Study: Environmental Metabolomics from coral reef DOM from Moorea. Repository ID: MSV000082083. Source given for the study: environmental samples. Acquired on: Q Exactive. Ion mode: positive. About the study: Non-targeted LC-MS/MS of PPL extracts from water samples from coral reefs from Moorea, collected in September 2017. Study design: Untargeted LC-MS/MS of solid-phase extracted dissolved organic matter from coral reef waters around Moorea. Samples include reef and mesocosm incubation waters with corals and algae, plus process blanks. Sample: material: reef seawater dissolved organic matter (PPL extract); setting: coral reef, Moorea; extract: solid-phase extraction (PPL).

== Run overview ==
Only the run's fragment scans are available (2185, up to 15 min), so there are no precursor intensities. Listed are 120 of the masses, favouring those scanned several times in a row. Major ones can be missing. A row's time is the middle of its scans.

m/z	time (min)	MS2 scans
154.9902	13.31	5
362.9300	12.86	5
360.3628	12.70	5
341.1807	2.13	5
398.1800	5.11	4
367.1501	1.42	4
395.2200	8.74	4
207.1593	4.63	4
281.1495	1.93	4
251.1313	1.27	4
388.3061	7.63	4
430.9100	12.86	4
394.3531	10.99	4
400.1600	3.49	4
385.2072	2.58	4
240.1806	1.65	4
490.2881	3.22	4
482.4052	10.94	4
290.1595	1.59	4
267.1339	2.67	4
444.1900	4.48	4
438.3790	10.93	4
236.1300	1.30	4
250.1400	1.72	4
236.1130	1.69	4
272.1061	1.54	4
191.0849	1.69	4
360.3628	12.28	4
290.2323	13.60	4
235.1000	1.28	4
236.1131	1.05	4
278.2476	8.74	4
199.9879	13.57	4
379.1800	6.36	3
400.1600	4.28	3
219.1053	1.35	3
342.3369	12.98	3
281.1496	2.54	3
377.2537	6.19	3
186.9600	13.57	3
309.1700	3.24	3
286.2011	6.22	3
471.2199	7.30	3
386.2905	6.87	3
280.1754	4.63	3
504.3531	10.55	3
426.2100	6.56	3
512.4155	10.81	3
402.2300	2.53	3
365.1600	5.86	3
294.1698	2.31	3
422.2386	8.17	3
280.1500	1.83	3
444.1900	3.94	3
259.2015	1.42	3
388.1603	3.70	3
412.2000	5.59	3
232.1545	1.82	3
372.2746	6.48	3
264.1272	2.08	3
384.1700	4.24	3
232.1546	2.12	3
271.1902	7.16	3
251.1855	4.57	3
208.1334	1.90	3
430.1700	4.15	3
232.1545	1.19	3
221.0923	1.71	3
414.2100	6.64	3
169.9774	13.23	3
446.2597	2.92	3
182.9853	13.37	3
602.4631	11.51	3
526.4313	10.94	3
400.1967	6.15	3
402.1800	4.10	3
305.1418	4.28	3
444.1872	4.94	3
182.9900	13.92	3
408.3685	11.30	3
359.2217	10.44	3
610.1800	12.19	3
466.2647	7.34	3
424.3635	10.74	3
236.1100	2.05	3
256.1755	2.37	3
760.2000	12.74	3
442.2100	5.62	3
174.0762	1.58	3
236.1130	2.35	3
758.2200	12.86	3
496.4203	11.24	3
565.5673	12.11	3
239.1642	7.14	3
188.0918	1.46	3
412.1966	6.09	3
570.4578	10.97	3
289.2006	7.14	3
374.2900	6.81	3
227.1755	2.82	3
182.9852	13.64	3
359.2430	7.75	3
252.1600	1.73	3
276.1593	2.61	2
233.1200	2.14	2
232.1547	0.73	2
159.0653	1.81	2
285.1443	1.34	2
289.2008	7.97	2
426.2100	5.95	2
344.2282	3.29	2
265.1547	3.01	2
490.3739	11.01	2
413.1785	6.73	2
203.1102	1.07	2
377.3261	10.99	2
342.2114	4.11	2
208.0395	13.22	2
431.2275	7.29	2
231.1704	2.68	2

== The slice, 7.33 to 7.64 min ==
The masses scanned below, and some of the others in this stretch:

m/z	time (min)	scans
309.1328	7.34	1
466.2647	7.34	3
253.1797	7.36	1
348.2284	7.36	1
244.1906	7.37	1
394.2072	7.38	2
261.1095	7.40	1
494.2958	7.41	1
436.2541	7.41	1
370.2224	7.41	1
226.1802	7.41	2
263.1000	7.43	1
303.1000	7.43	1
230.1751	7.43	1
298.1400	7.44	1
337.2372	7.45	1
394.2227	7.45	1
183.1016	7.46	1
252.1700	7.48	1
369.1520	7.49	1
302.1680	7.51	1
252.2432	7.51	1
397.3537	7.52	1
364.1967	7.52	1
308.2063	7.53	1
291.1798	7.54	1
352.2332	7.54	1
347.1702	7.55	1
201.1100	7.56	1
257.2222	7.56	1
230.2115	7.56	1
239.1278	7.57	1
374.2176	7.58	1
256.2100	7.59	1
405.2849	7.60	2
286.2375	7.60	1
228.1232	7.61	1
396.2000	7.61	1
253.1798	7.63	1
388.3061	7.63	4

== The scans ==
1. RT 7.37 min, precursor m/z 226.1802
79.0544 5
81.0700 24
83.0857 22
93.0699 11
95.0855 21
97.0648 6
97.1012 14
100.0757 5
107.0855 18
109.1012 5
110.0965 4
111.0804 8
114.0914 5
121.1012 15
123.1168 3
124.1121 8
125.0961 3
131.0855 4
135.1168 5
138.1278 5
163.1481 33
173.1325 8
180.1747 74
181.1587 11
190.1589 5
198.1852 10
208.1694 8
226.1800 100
Level 3: related to the [M+H-H2O]+ ion of Brassylic acid, O=C(O)CCCCCCCCCCCC(=O)O, with +HN -O (-0.9840 Da). (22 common, 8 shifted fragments) Ion formula C13H24NO2+. Likely change: O replaced by NH (such as acid to amide). The formula is firmer than the structure.
Annotated peaks:
79.0544: C6H7+ loss of C7H17NO2
81.0700: C6H9+ loss of C7H15NO2
83.0857: C6H11+ loss of C7H13NO2
93.0699: C7H9+ loss of C6H15NO2
95.0855: C7H11+ loss of C6H13NO2
97.0648: C6H9O+ loss of C7H15NO
97.1012: C7H13+ loss of C6H11NO2
100.0757: C5H10NO+ loss of C8H14O
107.0855: C8H11+ loss of C5H13NO2
109.1012: C8H13+ loss of C5H11NO2
110.0965: C7H12N+ loss of C6H12O2
111.0804: C7H11O+ loss of C6H13NO
114.0914: C6H12NO+ loss of C7H12O
121.1012: C9H13+ loss of C4H11NO2
123.1168: C9H15+ loss of C4H9NO2
124.1121: C8H14N+ loss of C5H10O2
125.0961: C8H13O+ loss of C5H11NO
131.0855: C10H11+
135.1168: C10H15+ loss of C3H9NO2
138.1278: C9H16N+ loss of C4H8O2
163.1481: C12H19+ loss of CH5NO2
173.1325: C13H17+ loss of 2 H2O + NH3
180.1747: C12H22N+ loss of CH2O2
181.1587: C12H21O+ loss of CH3NO
190.1589: C13H20N+ loss of 2 H2O
208.1694: C13H22NO+ loss of H2O
226.1800: precursor

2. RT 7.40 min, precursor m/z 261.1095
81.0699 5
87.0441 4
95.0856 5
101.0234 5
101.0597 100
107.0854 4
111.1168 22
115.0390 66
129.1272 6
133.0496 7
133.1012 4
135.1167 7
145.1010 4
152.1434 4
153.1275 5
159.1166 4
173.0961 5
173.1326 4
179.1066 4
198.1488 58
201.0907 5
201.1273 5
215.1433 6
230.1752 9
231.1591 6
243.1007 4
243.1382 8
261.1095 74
C13H18NaO4+; most likely C13H18O4 as [M+Na]+. No structure assigned. This scan alone may not settle the call.
Annotated peaks:
81.0699: C6H9+ loss of C7H9NaO4
87.0441: C4H7O2+ loss of C9H11NaO2
95.0856: C7H11+ loss of C6H7NaO4
101.0234: C4H5O3+ loss of C9H13NaO
101.0597: C5H9O2+ loss of C8H9NaO2
107.0854: C8H11+ loss of C5H7NaO4
111.1168: C8H15+ loss of C5H3NaO4
115.0390: C5H7O3+ loss of C8H11NaO
133.0496: C5H9O4+ loss of C8H9Na
135.1167: C10H15+ loss of C3H3NaO4
145.1010: C11H13+ loss of C2H5NaO4
153.1275: C10H17O+ loss of C3HNaO3
159.1166: C12H15+ loss of CH3NaO4
173.0961: C12H13O+
179.1066: C11H15O2+ loss of C2H3NaO2
201.0907: C13H13O2+
261.1095: precursor

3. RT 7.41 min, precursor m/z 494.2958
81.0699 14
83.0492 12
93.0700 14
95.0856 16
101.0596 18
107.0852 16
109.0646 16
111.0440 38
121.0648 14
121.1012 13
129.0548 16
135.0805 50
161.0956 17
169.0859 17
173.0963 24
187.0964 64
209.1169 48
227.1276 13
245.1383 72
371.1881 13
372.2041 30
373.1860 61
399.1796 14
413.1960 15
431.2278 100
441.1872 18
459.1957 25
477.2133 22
C23H44NO10+; most likely C23H40O10 as [M+NH4]+. No structure assigned.
Annotated peaks:
81.0699: C6H9+
83.0492: C5H7O+
93.0700: C7H9+
95.0856: C7H11+
101.0596: C5H9O2+
107.0852: C8H11+
109.0646: C7H9O+
111.0440: C6H7O2+
121.0648: C8H9O+
121.1012: C9H13+
129.0548: C6H9O3+
135.0805: C9H11O+
161.0956: C11H13O+
169.0859: C9H13O3+
173.0963: C12H13O+
187.0964: C9H15O4+
209.1169: C12H17O3+
227.1276: C12H19O4+
245.1383: C12H21O5+
431.2278: C21H35O9+

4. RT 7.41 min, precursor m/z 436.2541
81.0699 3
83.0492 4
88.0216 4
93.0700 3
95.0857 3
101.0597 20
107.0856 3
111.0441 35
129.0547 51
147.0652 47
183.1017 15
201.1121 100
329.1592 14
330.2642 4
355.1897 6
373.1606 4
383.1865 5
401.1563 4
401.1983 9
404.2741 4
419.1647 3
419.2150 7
Likely (AA-BD)2 linear, O=C(O)CCCCC(=O)OCCCCOC(=O)CCCCC(=O)OCCCCO (C20H34O9, [M+NH4]+).
Possible structures for C20H34O9 [M+NH4]+ (probability):
(AA-BD)2 linear, O=C(O)CCCCC(=O)OCCCCOC(=O)CCCCC(=O)OCCCCO (0.79)
other (0.21)
Annotated peaks:
101.0597: C5H9O2+ (*CCCCC(=O)O)
111.0441: C6H7O2+
129.0547: C6H9O3+
147.0652: C6H11O4+ (*OC(=O)CCCCC(=O)O)
183.1017: C10H15O3+
201.1121: C10H17O4+
330.2642: C18H36NO4+ loss of C2H2O5

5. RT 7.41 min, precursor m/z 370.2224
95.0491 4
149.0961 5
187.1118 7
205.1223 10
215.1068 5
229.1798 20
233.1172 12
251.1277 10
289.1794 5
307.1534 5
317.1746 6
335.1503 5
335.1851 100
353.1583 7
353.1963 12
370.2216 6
C19H32NO6+; most likely C19H28O6 as [M+NH4]+. No structure assigned.
Annotated peaks:
149.0961: C10H13O+
187.1118: C13H15O+
205.1223: C13H17O2+ loss of C6H15NO4
229.1798: C13H25O3+ loss of C6H7NO3
251.1277: C14H19O4+ loss of C5H13NO2
289.1794: C18H25O3+
307.1534: C17H23O5+
317.1746: C19H25O4+ loss of 2 H2O + NH3
335.1851: C19H27O5+ loss of H2O + NH3
353.1963: C19H29O6+ loss of NH3
370.2216: precursor

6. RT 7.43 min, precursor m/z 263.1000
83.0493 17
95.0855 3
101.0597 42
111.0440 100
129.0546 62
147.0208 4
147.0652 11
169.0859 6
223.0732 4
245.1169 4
Small ions: 129.0546 C6H9O3+, 111.0440 C6H7O2+, 101.0597 C5H9O2+, 83.0493 C5H7O+. No formula scored well. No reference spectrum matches.

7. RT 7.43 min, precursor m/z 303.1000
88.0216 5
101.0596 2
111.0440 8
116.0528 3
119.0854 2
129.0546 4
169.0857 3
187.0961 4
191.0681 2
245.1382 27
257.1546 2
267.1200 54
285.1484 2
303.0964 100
Small ions: 129.0546 C6H9O3+, 111.0440 C6H7O2+. No formula scored well. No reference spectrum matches.

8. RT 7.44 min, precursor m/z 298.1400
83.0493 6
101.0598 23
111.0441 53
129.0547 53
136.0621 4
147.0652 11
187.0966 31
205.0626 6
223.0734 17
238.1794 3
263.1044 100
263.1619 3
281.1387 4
Small ions: 147.0652 C6H11O4+, 129.0547 C6H9O3+, 111.0441 C6H7O2+, 101.0598 C5H9O2+, 83.0493 C5H7O+. No formula scored well. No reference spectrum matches.

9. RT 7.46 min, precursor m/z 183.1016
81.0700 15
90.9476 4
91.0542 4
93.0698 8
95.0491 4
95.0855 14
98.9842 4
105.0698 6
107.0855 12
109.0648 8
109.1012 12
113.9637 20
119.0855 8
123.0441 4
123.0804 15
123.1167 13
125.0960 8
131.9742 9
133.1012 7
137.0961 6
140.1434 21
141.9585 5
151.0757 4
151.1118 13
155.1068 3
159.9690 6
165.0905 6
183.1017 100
Composition C10H15O3+; not identified further.
Annotated peaks:
81.0700: C6H9+ loss of C4H6O3
91.0542: C7H7+ loss of C3H8O3
93.0698: C7H9+ loss of C3H6O3
95.0491: C6H7O+ loss of C4H8O2
95.0855: C7H11+ loss of C3H4O3
105.0698: C8H9+ loss of C2H6O3
107.0855: C8H11+ loss of C2H4O3
109.0648: C7H9O+ loss of C3H6O2
109.1012: C8H13+ loss of C2H2O3
119.0855: C9H11+ loss of CH2O2 + H2O
123.0441: C7H7O2+ loss of C3H8O
123.0804: C8H11O+ loss of C2H4O2
125.0960: C8H13O+ loss of C2H2O2
137.0961: C9H13O+ loss of CH2O2
151.0757: C9H11O2+ loss of CH4O
155.1068: C9H15O2+ loss of CO
165.0905: C10H13O2+ loss of H2O
183.1017: precursor

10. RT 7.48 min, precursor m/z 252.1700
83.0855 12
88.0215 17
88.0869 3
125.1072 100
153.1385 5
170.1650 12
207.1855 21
Small ions: 170.1650 C9H20N3+, 153.1385 C9H17N2+, 125.1072 C7H13N2+, 83.0855 C6H11+. Formula candidates: C13H22N3O2+ 0.09. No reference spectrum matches.

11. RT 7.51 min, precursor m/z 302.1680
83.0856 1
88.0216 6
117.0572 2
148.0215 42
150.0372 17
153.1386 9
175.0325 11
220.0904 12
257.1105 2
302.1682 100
Formula candidates: C17H24N3S+ 0.44. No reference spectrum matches.

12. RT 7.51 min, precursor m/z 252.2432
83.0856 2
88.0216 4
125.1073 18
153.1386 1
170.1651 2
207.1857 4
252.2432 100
[M+H]+ of C15H29N3; best candidate, uncertain: 2,3-dicyclohexyl-1,1-dimethylguanidine, CN(C)C(=NC1CCCCC1)NC1CCCCC1. Likely class: Organonitrogen compounds.
Possible structures for C15H29N3 [M+H]+ (probability):
2,3-dicyclohexyl-1,1-dimethylguanidine, CN(C)C(=NC1CCCCC1)NC1CCCCC1 (0.51)
other (0.49)
Annotated peaks:
83.0856: C6H11+ loss of C9H19N3
125.1073: C7H13N2+ loss of C8H17N
153.1386: C9H17N2+ loss of C6H13N
170.1651: C9H20N3+ loss of C6H10
207.1857: C13H23N2+ loss of C2H7N
252.2432: precursor

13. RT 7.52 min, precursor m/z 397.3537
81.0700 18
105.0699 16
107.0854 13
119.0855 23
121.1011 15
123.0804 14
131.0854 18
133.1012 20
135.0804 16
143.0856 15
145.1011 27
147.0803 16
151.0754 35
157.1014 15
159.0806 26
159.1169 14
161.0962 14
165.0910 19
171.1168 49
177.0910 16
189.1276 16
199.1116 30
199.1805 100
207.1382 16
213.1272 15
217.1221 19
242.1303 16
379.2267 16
Possibly a dimer of the ion at 199.1805. Small ions: 171.1168 C13H15+, 159.1169 C12H15+, 157.1014 C12H13+, 145.1011 C11H13+, 143.0856 C11H11+, 135.0804 C9H11O+, 133.1012 C10H13+, 131.0854 C10H11+, 123.0804 C8H11O+, 121.1011 C9H13+, 119.0855 C9H11+, 107.0854 C8H11+, 105.0699 C8H9+, 81.0700 C6H9+. Formula candidates: C22H45N4O2+ 0.40. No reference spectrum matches.

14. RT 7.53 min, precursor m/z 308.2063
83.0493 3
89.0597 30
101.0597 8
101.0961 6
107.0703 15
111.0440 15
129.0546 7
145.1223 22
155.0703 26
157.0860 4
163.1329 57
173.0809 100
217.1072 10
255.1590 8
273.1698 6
Composition C14H30NO6+; not identified further.
Annotated peaks:
89.0597: C4H9O2+
101.0597: C5H9O2+
101.0961: C6H13O+
107.0703: C4H11O3+
111.0440: C6H7O2+
129.0546: C6H9O3+
145.1223: C8H17O2+ loss of C6H13NO4
155.0703: C8H11O3+
157.0860: C8H13O3+
163.1329: C8H19O3+ loss of C6H11NO3
255.1590: C14H23O4+ loss of 2 H2O + NH3
273.1698: C14H25O5+ loss of H2O + NH3

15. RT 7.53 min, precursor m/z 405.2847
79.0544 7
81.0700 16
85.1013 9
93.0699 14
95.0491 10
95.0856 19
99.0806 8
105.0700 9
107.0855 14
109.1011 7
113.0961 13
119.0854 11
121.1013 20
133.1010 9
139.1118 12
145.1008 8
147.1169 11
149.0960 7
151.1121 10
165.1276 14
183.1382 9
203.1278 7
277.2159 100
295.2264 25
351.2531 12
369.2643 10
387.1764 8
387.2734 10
A weak lead: MG 18:1;O3, C21H40O7, [M+H]+.
Annotated peaks:
79.0544: C6H7+
81.0700: C6H9+
85.1013: C6H13+
93.0699: C7H9+
95.0491: C6H7O+
95.0856: C7H11+
99.0806: C6H11O+
105.0700: C8H9+
107.0855: C8H11+
109.1011: C8H13+
113.0961: C7H13O+
119.0854: C9H11+
121.1013: C9H13+
133.1010: C10H13+
139.1118: C9H15O+
145.1008: C11H13+
147.1169: C11H15+
149.0960: C10H13O+
151.1121: C10H15O+
165.1276: C11H17O+
183.1382: C11H19O2+
203.1278: C10H19O4+
277.2159: C18H29O2+
295.2264: C18H31O3+
351.2531: C21H35O4+ loss of 3 H2O
369.2643: C21H37O5+ loss of 2 H2O
387.2734: C21H39O6+ loss of H2O

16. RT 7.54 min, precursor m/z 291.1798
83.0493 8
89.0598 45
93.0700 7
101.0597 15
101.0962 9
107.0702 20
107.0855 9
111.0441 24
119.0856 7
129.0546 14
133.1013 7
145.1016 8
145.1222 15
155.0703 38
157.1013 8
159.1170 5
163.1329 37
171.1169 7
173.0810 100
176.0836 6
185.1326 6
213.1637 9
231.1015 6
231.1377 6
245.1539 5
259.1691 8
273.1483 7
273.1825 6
Tentatively 6-[2-(2-butoxyethoxy)ethoxy]-6-oxohexanoic acid, CCCCOCCOCCOC(=O)CCCCC(=O)O or a related isomer (C14H26O6, [M+H]+).
Possible structures for C14H26O6 [M+H]+ (probability):
6-[2-(2-butoxyethoxy)ethoxy]-6-oxohexanoic acid, CCCCOCCOCCOC(=O)CCCCC(=O)O (0.20)
other (0.80)
Annotated peaks:
83.0493: C5H7O+
89.0598: C4H9O2+
93.0700: C7H9+
101.0597: C5H9O2+ loss of C9H18O4
101.0962: C6H13O+ loss of C8H14O5
107.0702: C4H11O3+ loss of C10H16O3
107.0855: C8H11+
111.0441: C6H7O2+
119.0856: C9H11+
129.0546: C6H9O3+ loss of C8H18O3
133.1013: C10H13+
145.1016: C11H13+
145.1222: C8H17O2+ loss of C6H10O4
155.0703: C8H11O3+
157.1013: C12H13+
159.1170: C12H15+
163.1329: C8H19O3+ loss of C6H8O3
171.1169: C13H15+
173.0810: C8H13O4+ loss of C6H14O2

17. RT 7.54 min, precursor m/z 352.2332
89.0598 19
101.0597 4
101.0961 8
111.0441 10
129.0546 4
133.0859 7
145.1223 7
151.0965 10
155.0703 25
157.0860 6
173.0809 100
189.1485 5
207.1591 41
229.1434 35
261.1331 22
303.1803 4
[M+NH4]+ of C16H30O7; best candidate, uncertain: 6-[2-[2-(2-butoxyethoxy)ethoxy]ethoxy]-6-oxohexanoic acid, CCCCOCCOCCOCCOC(=O)CCCCC(=O)O.
Possible structures for C16H30O7 [M+NH4]+ (probability):
6-[2-[2-(2-butoxyethoxy)ethoxy]ethoxy]-6-oxohexanoic acid, CCCCOCCOCCOCCOC(=O)CCCCC(=O)O (0.56)
other (0.44)
Annotated peaks:
89.0598: C4H9O2+
101.0597: C5H9O2+
101.0961: C6H13O+
111.0441: C6H7O2+
133.0859: C6H13O3+
145.1223: C8H17O2+
151.0965: C6H15O4+
155.0703: C8H11O3+
157.0860: C8H13O3+
173.0809: C8H13O4+
189.1485: C10H21O3+ loss of C6H13NO4
207.1591: C10H23O4+ loss of C6H11NO3

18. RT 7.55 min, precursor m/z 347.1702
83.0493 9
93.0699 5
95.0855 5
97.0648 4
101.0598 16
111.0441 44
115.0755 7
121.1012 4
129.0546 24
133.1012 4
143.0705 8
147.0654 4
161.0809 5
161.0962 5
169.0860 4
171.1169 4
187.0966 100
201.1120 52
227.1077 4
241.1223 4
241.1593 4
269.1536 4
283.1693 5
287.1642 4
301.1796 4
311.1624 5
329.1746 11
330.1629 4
C16H27O8+; most likely C16H26O8 as [M+H]+. No structure assigned.
Annotated peaks:
83.0493: C5H7O+
93.0699: C7H9+
95.0855: C7H11+
97.0648: C6H9O+
101.0598: C5H9O2+
111.0441: C6H7O2+
115.0755: C6H11O2+
129.0546: C6H9O3+
133.1012: C10H13+
143.0705: C7H11O3+
147.0654: C6H11O4+
161.0809: C7H13O4+ loss of C9H14O4
161.0962: C11H13O+
169.0860: C9H13O3+ loss of C7H14O5
171.1169: C13H15+
187.0966: C9H15O4+ loss of C7H12O4
201.1120: C10H17O4+ loss of C6H10O4
227.1077: C15H15O2+

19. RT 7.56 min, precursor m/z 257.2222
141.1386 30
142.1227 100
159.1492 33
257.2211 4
Composition C14H29N2O2+; not identified further. Likely class: Fatty Acyls.
Annotated peaks:
141.1386: C8H17N2+ loss of C6H12O2
142.1227: C8H16NO+ loss of C6H13NO
159.1492: C8H19N2O+ loss of C6H10O
257.2211: precursor

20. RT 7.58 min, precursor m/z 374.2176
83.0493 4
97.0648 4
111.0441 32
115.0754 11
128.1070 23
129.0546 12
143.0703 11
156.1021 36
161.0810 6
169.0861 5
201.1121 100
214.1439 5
Ion formula probably C18H32NO7+.
Annotated peaks:
83.0493: C5H7O+
111.0441: C6H7O2+
115.0754: C6H11O2+
128.1070: C7H14NO+
129.0546: C6H9O3+
143.0703: C7H11O3+
156.1021: C8H14NO2+
161.0810: C7H13O4+
169.0861: C9H13O3+
201.1121: C10H17O4+ loss of C8H15NO3
214.1439: C11H20NO3+ loss of C7H12O4

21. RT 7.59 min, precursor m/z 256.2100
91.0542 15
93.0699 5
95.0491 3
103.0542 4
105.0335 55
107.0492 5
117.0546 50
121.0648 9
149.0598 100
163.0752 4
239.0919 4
No formula scored well. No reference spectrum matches.

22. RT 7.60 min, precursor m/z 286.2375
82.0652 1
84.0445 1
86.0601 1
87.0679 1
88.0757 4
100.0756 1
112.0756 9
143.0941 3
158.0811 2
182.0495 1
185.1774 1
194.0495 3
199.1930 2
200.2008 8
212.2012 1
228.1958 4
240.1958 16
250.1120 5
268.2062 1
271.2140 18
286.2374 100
Ion formula probably C16H32NO3+.
Annotated peaks:
82.0652: C5H8N+
84.0445: C4H6NO+
86.0601: C4H8NO+
88.0757: C4H10NO+ loss of C12H22O2
100.0756: C5H10NO+ loss of C11H22O2
112.0756: C6H10NO+ loss of C10H22O2
158.0811: C7H12NO3+ loss of C9H20
200.2008: C12H26NO+ loss of C4H6O2
228.1958: C13H26NO2+ loss of C3H6O
240.1958: C14H26NO2+ loss of C2H6O
286.2374: precursor

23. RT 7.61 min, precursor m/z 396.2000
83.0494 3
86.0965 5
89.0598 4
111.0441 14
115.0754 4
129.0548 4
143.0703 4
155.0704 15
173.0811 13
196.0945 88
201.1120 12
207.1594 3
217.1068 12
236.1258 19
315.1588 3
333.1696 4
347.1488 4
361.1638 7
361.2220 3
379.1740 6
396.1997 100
Small ions: 173.0811 C8H13O4+, 155.0704 C8H11O3+, 111.0441 C6H7O2+, 86.0965 C5H12N+. Formula candidates: C18H31NNaO7+ 0.09. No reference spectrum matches.

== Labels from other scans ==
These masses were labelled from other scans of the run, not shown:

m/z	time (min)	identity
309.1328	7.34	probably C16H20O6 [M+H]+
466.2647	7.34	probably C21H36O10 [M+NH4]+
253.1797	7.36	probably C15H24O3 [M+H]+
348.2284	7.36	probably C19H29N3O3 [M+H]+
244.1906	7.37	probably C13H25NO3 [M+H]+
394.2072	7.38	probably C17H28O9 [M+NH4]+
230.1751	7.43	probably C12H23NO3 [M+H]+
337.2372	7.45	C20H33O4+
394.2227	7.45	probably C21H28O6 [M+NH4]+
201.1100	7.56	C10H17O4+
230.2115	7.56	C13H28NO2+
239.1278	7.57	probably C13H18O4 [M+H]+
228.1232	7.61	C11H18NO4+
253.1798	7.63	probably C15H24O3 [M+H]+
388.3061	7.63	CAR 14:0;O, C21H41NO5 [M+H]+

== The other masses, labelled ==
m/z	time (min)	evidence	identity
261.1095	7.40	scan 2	probably C13H18O4 [M+Na]+
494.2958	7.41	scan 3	probably C23H40O10 [M+NH4]+
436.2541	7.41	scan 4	likely (AA-BD)2 linear, C20H34O9 [M+NH4]+, usually a lab contaminant
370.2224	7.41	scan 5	probably C19H28O6 [M+NH4]+
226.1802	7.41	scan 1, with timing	probably [M+H-H2O]+ of the molecule that gives 244.1906 (C13H25NO3)
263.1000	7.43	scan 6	no label
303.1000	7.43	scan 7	no label
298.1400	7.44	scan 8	no label
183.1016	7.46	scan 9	C10H15O3+
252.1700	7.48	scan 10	no label
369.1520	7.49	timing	probably [M+Na]+ of the molecule that gives 347.1702 (C16H26O8)
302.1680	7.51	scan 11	no label
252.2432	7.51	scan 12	tentatively 2,3-dicyclohexyl-1,1-dimethylguanidine, C15H29N3 [M+H]+, usually a lab contaminant
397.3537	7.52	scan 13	no label
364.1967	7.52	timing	probably [M+NH4]+ of the molecule that gives 347.1702 (C16H26O8)
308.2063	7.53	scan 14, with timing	probably [M+NH4]+ of the molecule that gives 291.1798 (C14H26O6), usually a lab contaminant
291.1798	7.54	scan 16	tentatively 6-[2-(2-butoxyethoxy)ethoxy]-6-oxohexanoic acid or an isomer, C14H26O6 [M+H]+, usually a lab contaminant
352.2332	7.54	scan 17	tentatively 6-[2-[2-(2-butoxyethoxy)ethoxy]ethoxy]-6-oxohexanoic acid, C16H30O7 [M+NH4]+, usually a lab contaminant
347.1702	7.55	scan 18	probably C16H26O8 [M+H]+
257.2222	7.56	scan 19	C14H29N2O2+
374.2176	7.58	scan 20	tentatively C18H32NO7+
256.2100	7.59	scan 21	no label
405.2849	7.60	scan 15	tentatively MG 18:1;O3, C21H40O7 [M+H]+
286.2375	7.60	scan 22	tentatively C16H32NO3+
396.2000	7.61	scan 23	no label

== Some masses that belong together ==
- At 7.37 min, 2 masses probably come from one molecule, C13H25NO3: 244.1906 [M+H]+ and 226.1802 [M+H-H2O]+.
- At 7.54 min, 2 masses probably come from one molecule, tentatively 6-[2-(2-butoxyethoxy)ethoxy]-6-oxohexanoic acid or an isomer (C14H26O6), usually a lab contaminant: 291.1798 [M+H]+ and 308.2063 [M+NH4]+.
- At 7.55 min, 3 masses probably come from one molecule, C16H26O8: 347.1702 [M+H]+, 369.1520 [M+Na]+ and 364.1967 [M+NH4]+.